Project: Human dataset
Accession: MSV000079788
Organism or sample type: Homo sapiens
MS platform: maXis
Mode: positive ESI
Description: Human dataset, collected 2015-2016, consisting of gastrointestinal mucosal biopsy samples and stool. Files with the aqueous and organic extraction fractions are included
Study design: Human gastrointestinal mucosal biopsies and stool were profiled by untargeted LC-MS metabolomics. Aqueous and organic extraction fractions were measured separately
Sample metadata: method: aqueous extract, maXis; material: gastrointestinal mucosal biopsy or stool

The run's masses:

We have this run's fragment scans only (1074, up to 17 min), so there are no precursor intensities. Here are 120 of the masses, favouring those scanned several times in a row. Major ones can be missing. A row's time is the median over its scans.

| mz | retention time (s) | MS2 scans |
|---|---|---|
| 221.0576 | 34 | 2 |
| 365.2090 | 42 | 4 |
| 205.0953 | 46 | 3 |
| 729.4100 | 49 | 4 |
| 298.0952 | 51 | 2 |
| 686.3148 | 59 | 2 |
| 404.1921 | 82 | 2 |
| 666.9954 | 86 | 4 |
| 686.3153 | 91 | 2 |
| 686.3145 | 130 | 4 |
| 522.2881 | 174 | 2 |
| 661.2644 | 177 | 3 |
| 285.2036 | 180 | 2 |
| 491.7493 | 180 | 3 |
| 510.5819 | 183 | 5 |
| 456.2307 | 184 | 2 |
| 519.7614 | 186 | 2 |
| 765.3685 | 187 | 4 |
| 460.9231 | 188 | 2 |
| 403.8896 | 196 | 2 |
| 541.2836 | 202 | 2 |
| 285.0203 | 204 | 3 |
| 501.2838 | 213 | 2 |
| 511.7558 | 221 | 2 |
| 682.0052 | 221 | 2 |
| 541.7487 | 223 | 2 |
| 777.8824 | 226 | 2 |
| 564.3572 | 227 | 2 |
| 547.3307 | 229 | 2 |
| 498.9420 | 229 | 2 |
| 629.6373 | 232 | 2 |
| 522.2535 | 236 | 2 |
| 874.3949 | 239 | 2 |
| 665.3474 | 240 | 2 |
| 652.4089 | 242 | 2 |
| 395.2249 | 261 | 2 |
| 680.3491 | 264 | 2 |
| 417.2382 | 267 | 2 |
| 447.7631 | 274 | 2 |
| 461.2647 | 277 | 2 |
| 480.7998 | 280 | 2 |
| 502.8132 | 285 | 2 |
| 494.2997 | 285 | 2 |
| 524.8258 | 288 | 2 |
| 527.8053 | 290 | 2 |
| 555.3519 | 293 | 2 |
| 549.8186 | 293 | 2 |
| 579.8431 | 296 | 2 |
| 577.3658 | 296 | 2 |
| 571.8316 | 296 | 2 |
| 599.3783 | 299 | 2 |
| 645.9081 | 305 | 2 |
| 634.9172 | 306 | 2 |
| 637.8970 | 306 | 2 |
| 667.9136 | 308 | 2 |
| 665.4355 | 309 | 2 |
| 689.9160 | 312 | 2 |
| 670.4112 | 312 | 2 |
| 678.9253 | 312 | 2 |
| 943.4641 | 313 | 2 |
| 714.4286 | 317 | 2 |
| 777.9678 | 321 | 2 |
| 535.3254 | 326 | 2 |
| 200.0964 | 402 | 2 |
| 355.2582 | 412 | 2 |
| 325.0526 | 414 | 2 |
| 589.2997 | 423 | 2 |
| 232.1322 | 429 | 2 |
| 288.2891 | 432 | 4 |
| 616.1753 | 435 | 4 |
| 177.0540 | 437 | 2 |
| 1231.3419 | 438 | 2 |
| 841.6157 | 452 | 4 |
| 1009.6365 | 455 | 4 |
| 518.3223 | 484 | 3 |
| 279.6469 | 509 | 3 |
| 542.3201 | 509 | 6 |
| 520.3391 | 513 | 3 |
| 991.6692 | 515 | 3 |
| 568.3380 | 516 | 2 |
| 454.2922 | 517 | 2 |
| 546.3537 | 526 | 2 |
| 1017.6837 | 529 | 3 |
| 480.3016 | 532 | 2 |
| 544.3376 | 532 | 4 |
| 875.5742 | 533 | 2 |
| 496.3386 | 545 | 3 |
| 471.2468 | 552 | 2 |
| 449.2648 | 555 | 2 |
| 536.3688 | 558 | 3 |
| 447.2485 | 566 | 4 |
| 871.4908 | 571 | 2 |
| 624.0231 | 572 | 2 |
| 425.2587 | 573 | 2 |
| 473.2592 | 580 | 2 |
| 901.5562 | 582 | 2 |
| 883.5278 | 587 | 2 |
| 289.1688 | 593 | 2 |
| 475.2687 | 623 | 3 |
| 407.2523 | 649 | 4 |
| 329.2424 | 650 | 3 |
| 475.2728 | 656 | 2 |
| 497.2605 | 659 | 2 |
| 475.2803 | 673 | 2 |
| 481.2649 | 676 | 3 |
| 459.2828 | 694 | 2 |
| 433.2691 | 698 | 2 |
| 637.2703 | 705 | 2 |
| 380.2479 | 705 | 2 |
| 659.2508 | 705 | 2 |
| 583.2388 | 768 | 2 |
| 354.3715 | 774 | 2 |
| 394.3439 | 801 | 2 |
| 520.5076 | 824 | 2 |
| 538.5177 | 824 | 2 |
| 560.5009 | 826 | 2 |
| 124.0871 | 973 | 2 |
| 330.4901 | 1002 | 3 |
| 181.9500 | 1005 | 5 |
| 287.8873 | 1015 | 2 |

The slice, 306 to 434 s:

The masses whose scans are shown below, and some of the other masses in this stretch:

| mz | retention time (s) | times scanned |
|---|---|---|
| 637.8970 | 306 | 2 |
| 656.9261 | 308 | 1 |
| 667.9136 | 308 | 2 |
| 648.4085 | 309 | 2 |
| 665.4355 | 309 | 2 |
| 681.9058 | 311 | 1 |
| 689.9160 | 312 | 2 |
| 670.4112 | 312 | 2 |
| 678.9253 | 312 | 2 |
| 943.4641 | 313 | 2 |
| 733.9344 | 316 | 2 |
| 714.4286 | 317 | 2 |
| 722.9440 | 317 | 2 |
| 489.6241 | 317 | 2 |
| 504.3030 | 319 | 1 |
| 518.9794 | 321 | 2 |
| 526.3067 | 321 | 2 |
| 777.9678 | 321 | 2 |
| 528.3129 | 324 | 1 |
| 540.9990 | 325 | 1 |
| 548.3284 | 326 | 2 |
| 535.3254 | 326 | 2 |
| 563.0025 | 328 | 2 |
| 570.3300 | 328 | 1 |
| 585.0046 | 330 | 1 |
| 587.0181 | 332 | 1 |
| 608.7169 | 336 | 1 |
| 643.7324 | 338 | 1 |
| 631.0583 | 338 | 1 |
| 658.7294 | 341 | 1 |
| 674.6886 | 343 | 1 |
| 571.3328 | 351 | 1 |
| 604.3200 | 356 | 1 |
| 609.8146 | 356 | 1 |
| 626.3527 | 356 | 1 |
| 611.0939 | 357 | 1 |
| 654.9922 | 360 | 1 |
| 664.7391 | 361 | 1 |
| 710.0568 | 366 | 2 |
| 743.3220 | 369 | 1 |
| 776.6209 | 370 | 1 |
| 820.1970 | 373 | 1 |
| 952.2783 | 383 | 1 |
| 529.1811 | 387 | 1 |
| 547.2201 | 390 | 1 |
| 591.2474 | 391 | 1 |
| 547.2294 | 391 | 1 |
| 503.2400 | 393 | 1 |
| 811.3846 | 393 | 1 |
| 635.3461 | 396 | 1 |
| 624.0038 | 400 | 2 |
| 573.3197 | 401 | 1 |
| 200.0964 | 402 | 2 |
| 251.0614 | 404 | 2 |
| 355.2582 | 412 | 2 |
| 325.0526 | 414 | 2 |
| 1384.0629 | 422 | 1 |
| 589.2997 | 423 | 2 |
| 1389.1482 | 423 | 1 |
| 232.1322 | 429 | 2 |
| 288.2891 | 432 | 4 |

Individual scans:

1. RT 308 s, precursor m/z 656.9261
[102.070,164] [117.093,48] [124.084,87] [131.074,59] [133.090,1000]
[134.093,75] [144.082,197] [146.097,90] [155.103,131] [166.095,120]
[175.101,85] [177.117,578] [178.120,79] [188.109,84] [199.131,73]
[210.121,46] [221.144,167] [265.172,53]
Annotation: By mass alone: 146.097 C10H12N+, 144.082 C10H10N+. No confident formula. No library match.

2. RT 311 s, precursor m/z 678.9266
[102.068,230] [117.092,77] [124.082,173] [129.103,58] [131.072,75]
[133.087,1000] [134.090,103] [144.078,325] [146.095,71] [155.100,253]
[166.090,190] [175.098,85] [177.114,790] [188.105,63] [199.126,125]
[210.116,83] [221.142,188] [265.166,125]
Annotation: By mass alone: 129.103 C6H13N2O+, 117.092 C6H13O2+. No confident formula. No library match.

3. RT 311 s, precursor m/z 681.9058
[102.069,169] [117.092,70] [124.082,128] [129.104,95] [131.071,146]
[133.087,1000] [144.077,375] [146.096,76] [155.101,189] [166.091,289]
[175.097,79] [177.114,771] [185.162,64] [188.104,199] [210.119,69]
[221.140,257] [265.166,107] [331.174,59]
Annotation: By mass alone: 146.096 C10H12N+, 117.092 C6H13O2+. No confident formula. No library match.

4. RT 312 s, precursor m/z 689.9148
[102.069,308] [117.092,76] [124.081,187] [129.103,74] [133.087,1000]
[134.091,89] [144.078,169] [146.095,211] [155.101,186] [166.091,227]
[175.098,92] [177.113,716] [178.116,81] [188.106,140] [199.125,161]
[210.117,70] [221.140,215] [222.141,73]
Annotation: By mass alone: 129.103 C6H13N2O+, 117.092 C6H13O2+. No confident formula. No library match.

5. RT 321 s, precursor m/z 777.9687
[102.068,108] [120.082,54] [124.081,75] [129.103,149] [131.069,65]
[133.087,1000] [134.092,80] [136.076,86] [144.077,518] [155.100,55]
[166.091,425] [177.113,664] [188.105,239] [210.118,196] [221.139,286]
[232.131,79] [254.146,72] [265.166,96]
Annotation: By mass alone: 136.076 C8H10NO+, 129.103 C6H13N2O+, 120.082 C8H10N+. No confident formula. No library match.

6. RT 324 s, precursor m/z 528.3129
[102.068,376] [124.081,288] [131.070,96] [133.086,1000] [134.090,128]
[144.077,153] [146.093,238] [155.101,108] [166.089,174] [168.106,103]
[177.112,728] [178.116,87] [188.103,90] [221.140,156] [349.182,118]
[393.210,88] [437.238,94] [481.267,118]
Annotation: Ion C22H46N3O11+, likely [M+H]+ of C22H45N3O11; structure open. Confidence 0.75.
Assigned peaks:
- 437.238: C20H37O10+ (loss of C2H9N3O)
- 393.210: C18H33O9+ (loss of C4H13N3O2)
- 349.182: C16H29O8+ (loss of C6H17N3O3)
- 188.103: C7H14N3O3+
- 177.112: C8H17O4+
- 133.086: C6H13O3+
- 131.070: C6H11O3+
Possible structures (probability):
- [N-]=[N+]=NCCOCCOCCOCCOCCOCCOCCOCCOCCOCCOCCO as [M+H]+, p=0.42
- [N-]=[N+]=C1COCCOCCOCCOCCOCCOCCOCCOCCOCCOCCO1 as [M+NH4]+ (in silico), p=0.06
- something else, p=0.52

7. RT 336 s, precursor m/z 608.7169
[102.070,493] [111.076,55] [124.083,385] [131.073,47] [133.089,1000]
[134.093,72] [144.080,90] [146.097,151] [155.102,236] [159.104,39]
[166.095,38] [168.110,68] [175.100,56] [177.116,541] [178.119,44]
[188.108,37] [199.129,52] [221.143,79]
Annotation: By mass alone: 146.097 C10H12N+, 144.080 C10H10N+. No confident formula. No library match.

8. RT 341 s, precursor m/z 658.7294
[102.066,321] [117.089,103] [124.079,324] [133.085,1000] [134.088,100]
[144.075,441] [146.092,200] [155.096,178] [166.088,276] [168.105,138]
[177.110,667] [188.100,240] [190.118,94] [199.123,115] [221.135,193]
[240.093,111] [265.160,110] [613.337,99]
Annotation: By mass alone: 144.075 C5H10N3O2+. No confident formula. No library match.

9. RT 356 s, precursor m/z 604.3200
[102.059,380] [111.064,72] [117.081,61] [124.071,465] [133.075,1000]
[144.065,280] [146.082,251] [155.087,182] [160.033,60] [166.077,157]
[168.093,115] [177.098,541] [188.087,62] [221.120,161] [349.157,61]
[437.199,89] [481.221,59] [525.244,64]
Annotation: By mass alone: 144.065 C6H10NO3+, 133.075 C8H9N2+. No confident formula. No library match.

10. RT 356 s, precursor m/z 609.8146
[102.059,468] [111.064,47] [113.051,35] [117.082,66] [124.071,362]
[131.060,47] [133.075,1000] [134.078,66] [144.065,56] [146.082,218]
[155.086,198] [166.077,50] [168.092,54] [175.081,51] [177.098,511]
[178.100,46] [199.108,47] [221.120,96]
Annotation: By mass alone: 155.086 C12H11+, 144.065 C6H10NO3+. No confident formula. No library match.

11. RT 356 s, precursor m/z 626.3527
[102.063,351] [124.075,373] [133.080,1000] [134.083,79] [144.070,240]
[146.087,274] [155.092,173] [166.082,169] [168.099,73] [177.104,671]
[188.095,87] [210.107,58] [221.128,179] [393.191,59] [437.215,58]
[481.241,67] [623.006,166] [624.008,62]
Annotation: Ion formula probably C33H48N5O7+. This ion alone may not settle the call. Some main peaks are unassigned, so the spectrum may be mixed.

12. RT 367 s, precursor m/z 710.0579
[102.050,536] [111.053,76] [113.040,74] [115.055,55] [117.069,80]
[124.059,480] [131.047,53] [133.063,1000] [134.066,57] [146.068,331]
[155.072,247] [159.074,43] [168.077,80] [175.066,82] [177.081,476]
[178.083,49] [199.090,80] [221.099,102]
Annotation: By mass alone: 117.069 C9H9+, 115.055 C9H7+. No confident formula. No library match.

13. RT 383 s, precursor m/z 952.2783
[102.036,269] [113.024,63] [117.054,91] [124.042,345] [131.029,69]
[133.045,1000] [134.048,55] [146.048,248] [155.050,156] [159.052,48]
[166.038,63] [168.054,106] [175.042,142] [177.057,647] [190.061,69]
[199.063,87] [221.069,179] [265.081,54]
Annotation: By mass alone: 117.054 C5H9O3+, 113.024 C5H5O3+. No confident formula. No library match.

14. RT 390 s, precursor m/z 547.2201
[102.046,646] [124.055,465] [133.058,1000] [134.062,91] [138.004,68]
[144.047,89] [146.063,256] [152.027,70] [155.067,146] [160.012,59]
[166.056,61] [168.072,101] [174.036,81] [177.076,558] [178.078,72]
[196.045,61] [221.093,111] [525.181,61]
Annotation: Ion formula probably C27H41KO7P+. This ion alone may not settle the call.

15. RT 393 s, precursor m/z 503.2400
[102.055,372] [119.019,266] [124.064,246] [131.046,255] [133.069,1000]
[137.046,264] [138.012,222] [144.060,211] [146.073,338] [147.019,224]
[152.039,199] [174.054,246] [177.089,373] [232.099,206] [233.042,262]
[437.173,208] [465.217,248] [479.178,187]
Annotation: By mass alone: 102.055 C4H8NO2+. No confident formula. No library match.

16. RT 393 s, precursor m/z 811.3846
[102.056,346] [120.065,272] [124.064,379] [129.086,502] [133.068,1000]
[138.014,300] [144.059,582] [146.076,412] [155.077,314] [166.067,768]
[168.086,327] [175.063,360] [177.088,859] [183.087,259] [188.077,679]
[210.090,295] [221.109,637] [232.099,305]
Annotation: By mass alone: 120.065 C4H10NO3+, 102.056 C4H8NO2+. No confident formula. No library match.

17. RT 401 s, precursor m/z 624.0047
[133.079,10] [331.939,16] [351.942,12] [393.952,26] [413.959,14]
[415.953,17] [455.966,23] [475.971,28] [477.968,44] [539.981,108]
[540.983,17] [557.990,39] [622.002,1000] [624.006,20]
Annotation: Likely inorganic or metal-containing ion. Confidence 0.80.

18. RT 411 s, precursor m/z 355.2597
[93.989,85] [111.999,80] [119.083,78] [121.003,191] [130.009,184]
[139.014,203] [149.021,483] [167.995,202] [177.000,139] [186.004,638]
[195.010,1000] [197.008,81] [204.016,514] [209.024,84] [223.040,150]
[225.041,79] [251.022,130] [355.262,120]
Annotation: No confident formula. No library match.

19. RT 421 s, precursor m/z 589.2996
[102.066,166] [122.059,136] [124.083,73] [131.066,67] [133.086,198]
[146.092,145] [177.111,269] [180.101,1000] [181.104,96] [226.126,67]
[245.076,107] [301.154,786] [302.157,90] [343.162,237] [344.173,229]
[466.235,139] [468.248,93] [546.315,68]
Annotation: Ion formula probably C33H41N4O6+. Confidence 0.65. Class: Tetrapyrroles and derivatives.
Assigned peaks:
- 344.173: C22H22N3O+
- 301.154: C17H21N2O3+
- 245.076: C9H13N2O6+
- 180.101: C10H14NO2+
- 146.092: C5H12N3O2+
- 122.059: C7H8NO+
- 102.066: C3H8N3O+
Possible structures for C33H40N4O6 [M+H]+ (probability):
- C=CC1=C(C)C(CC2=NC(=Cc3[nH]c(CC4NC(=O)C(C)=C4CC)c(C)c3CCC(=O)O)C(CCC(=O)O)=C2C)NC1=O, p=0.23
- CCC1=C(C)C(=Cc2[nH]c(Cc3[nH]c(C=C4NC(=O)C(C)=C4CC)c(C)c3CCC(=O)O)c(CCC(=O)O)c2C)NC1=O, p=0.10
- C=CC1=C(C)C(=O)NC1CC1=NC(=Cc2[nH]c(CC3NC(=O)C(CC)=C3C)c(C)c2CCC(=O)O)C(CCC(=O)O)=C1C, p=0.05
- something else, p=0.62

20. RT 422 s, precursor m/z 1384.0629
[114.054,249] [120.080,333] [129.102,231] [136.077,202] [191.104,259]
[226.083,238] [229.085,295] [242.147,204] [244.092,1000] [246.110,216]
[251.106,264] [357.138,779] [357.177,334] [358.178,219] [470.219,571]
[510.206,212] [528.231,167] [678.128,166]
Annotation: By mass alone: 120.080 C8H10N+, 114.054 C5H8NO2+. Possible markers: 120.080 (phenylalanine immonium). No confident formula. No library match.

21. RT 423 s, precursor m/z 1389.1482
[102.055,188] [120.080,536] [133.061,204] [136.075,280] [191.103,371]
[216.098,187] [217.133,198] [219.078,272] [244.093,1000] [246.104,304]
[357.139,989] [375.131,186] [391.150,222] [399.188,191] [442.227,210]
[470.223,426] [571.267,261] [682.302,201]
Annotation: By mass alone: 120.080 C8H10N+, 102.055 C4H8NO2+. Possible markers: 120.080 (phenylalanine immonium). No confident formula. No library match.

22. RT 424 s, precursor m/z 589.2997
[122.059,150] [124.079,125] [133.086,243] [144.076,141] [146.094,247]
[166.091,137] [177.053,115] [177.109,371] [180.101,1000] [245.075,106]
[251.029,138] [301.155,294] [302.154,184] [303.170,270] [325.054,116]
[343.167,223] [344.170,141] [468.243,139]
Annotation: Ion formula probably C33H41N4O6+. Confidence 0.54. Class: Tetrapyrroles and derivatives.
Assigned peaks:
- 343.167: C24H23O2+
- 325.054: C15H9N4O5+
- 303.170: C17H23N2O3+
- 302.154: C21H20NO+
- 301.155: C17H21N2O3+
- 251.029: C10H7N2O6+
- 245.075: C9H13N2O6+
- 180.101: C10H14NO2+
- 177.053: C10H9O3+
- 144.076: C5H10N3O2+
- 122.059: C7H8NO+
Possible structures for C33H40N4O6 [M+H]+ (probability):
- C=CC1=C(C)C(CC2=NC(=Cc3[nH]c(CC4NC(=O)C(C)=C4CC)c(C)c3CCC(=O)O)C(CCC(=O)O)=C2C)NC1=O, p=0.23
- something else, p=0.77

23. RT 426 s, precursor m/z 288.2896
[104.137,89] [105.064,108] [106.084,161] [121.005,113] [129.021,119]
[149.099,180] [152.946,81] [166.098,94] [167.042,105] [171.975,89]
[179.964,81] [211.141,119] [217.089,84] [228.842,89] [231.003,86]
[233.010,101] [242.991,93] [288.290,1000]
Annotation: Ion formula probably C17H38NO2+.

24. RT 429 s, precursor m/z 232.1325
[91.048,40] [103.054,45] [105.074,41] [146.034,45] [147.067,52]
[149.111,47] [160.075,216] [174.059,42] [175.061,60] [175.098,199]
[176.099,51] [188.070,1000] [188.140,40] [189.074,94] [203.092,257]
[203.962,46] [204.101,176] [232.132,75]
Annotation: Likely 7-Diethylamino-4-methylcoumarin, CCN(CC)c1ccc2c(C)cc(=O)oc2c1 (C14H17NO2, [M+H]+). Confidence 0.75. Class: Coumarins and derivatives.
Assigned peaks:
- 232.132: C14H18NO2+ (precursor)
- 204.101: C12H14NO2+ (loss of C2H4)
- 188.070: C11H10NO2+ (loss of C3H8)
- 160.075: C10H10NO+ (loss of C4H8O)
- 103.054: C8H7+ (loss of C6H11NO2)
Possible structures for C14H17NO2 [M+H]+ (probability):
- 7-Diethylamino-4-methylcoumarin, CCN(CC)c1ccc2c(C)cc(=O)oc2c1, p=0.75
- something else, p=0.25

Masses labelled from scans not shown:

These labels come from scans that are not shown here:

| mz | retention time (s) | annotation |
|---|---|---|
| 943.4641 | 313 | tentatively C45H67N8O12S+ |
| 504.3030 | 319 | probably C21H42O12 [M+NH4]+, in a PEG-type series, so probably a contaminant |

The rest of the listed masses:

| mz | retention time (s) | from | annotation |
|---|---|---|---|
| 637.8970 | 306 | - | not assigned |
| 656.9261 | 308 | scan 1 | not assigned |
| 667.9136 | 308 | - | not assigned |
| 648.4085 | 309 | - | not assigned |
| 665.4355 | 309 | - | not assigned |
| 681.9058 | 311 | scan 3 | not assigned |
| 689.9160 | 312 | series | probably an ethoxylated polymer, in a series 44.026 Da apart in neutral mass |
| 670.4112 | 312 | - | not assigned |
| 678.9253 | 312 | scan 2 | not assigned |
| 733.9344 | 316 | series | probably an ethoxylated polymer, in a series 44.026 Da apart in neutral mass |
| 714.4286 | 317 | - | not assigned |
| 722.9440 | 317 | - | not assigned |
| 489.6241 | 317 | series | probably an ethoxylated polymer, in a series 44.026 Da apart in neutral mass |
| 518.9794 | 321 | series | probably an ethoxylated polymer, in a series 44.026 Da apart in neutral mass |
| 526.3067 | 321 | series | probably an ethoxylated polymer, in a series 44.026 Da apart in neutral mass |
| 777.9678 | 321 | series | probably an ethoxylated polymer, in a series 44.026 Da apart in neutral mass |
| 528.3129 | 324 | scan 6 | probably C22H45N3O11 [M+H]+ |
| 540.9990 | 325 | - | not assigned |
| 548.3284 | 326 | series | probably an ethoxylated polymer, in a series 44.026 Da apart in neutral mass |
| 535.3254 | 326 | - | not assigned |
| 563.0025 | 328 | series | probably an ethoxylated polymer, in a series 44.026 Da apart in neutral mass |
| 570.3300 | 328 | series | probably an ethoxylated polymer, in a series 44.026 Da apart in neutral mass |
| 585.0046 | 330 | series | probably an ethoxylated polymer, in a series 44.026 Da apart in neutral mass |
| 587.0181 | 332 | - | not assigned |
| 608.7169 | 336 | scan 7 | not assigned |
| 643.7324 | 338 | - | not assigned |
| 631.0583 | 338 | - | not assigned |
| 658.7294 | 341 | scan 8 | not assigned |
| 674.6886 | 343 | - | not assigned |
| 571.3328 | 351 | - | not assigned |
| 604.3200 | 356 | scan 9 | not assigned |
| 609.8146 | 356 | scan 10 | not assigned |
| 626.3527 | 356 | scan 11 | tentatively C33H48N5O7+ (the spectrum may be mixed) |
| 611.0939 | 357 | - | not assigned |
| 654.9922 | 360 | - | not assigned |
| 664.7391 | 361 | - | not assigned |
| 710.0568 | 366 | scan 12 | not assigned |
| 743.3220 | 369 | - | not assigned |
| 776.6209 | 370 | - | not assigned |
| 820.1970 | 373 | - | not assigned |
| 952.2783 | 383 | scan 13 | not assigned |
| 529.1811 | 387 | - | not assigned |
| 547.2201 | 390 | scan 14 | tentatively C27H41KO7P+ |
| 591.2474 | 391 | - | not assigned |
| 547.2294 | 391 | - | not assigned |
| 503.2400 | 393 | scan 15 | not assigned |
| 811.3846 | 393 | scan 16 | not assigned |
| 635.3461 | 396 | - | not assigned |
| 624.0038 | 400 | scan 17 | probably an inorganic or metal-containing ion |
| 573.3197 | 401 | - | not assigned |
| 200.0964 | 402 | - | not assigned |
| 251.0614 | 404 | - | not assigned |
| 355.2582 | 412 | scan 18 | not assigned |
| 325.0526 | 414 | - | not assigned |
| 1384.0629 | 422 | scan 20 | not assigned |
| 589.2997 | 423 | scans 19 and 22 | tentatively C33H41N4O6+ |
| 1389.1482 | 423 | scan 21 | not assigned |
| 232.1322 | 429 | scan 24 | likely 7-Diethylamino-4-methylcoumarin, C14H17NO2 [M+H]+, usually a lab contaminant |
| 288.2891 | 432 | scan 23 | tentatively C17H38NO2+ |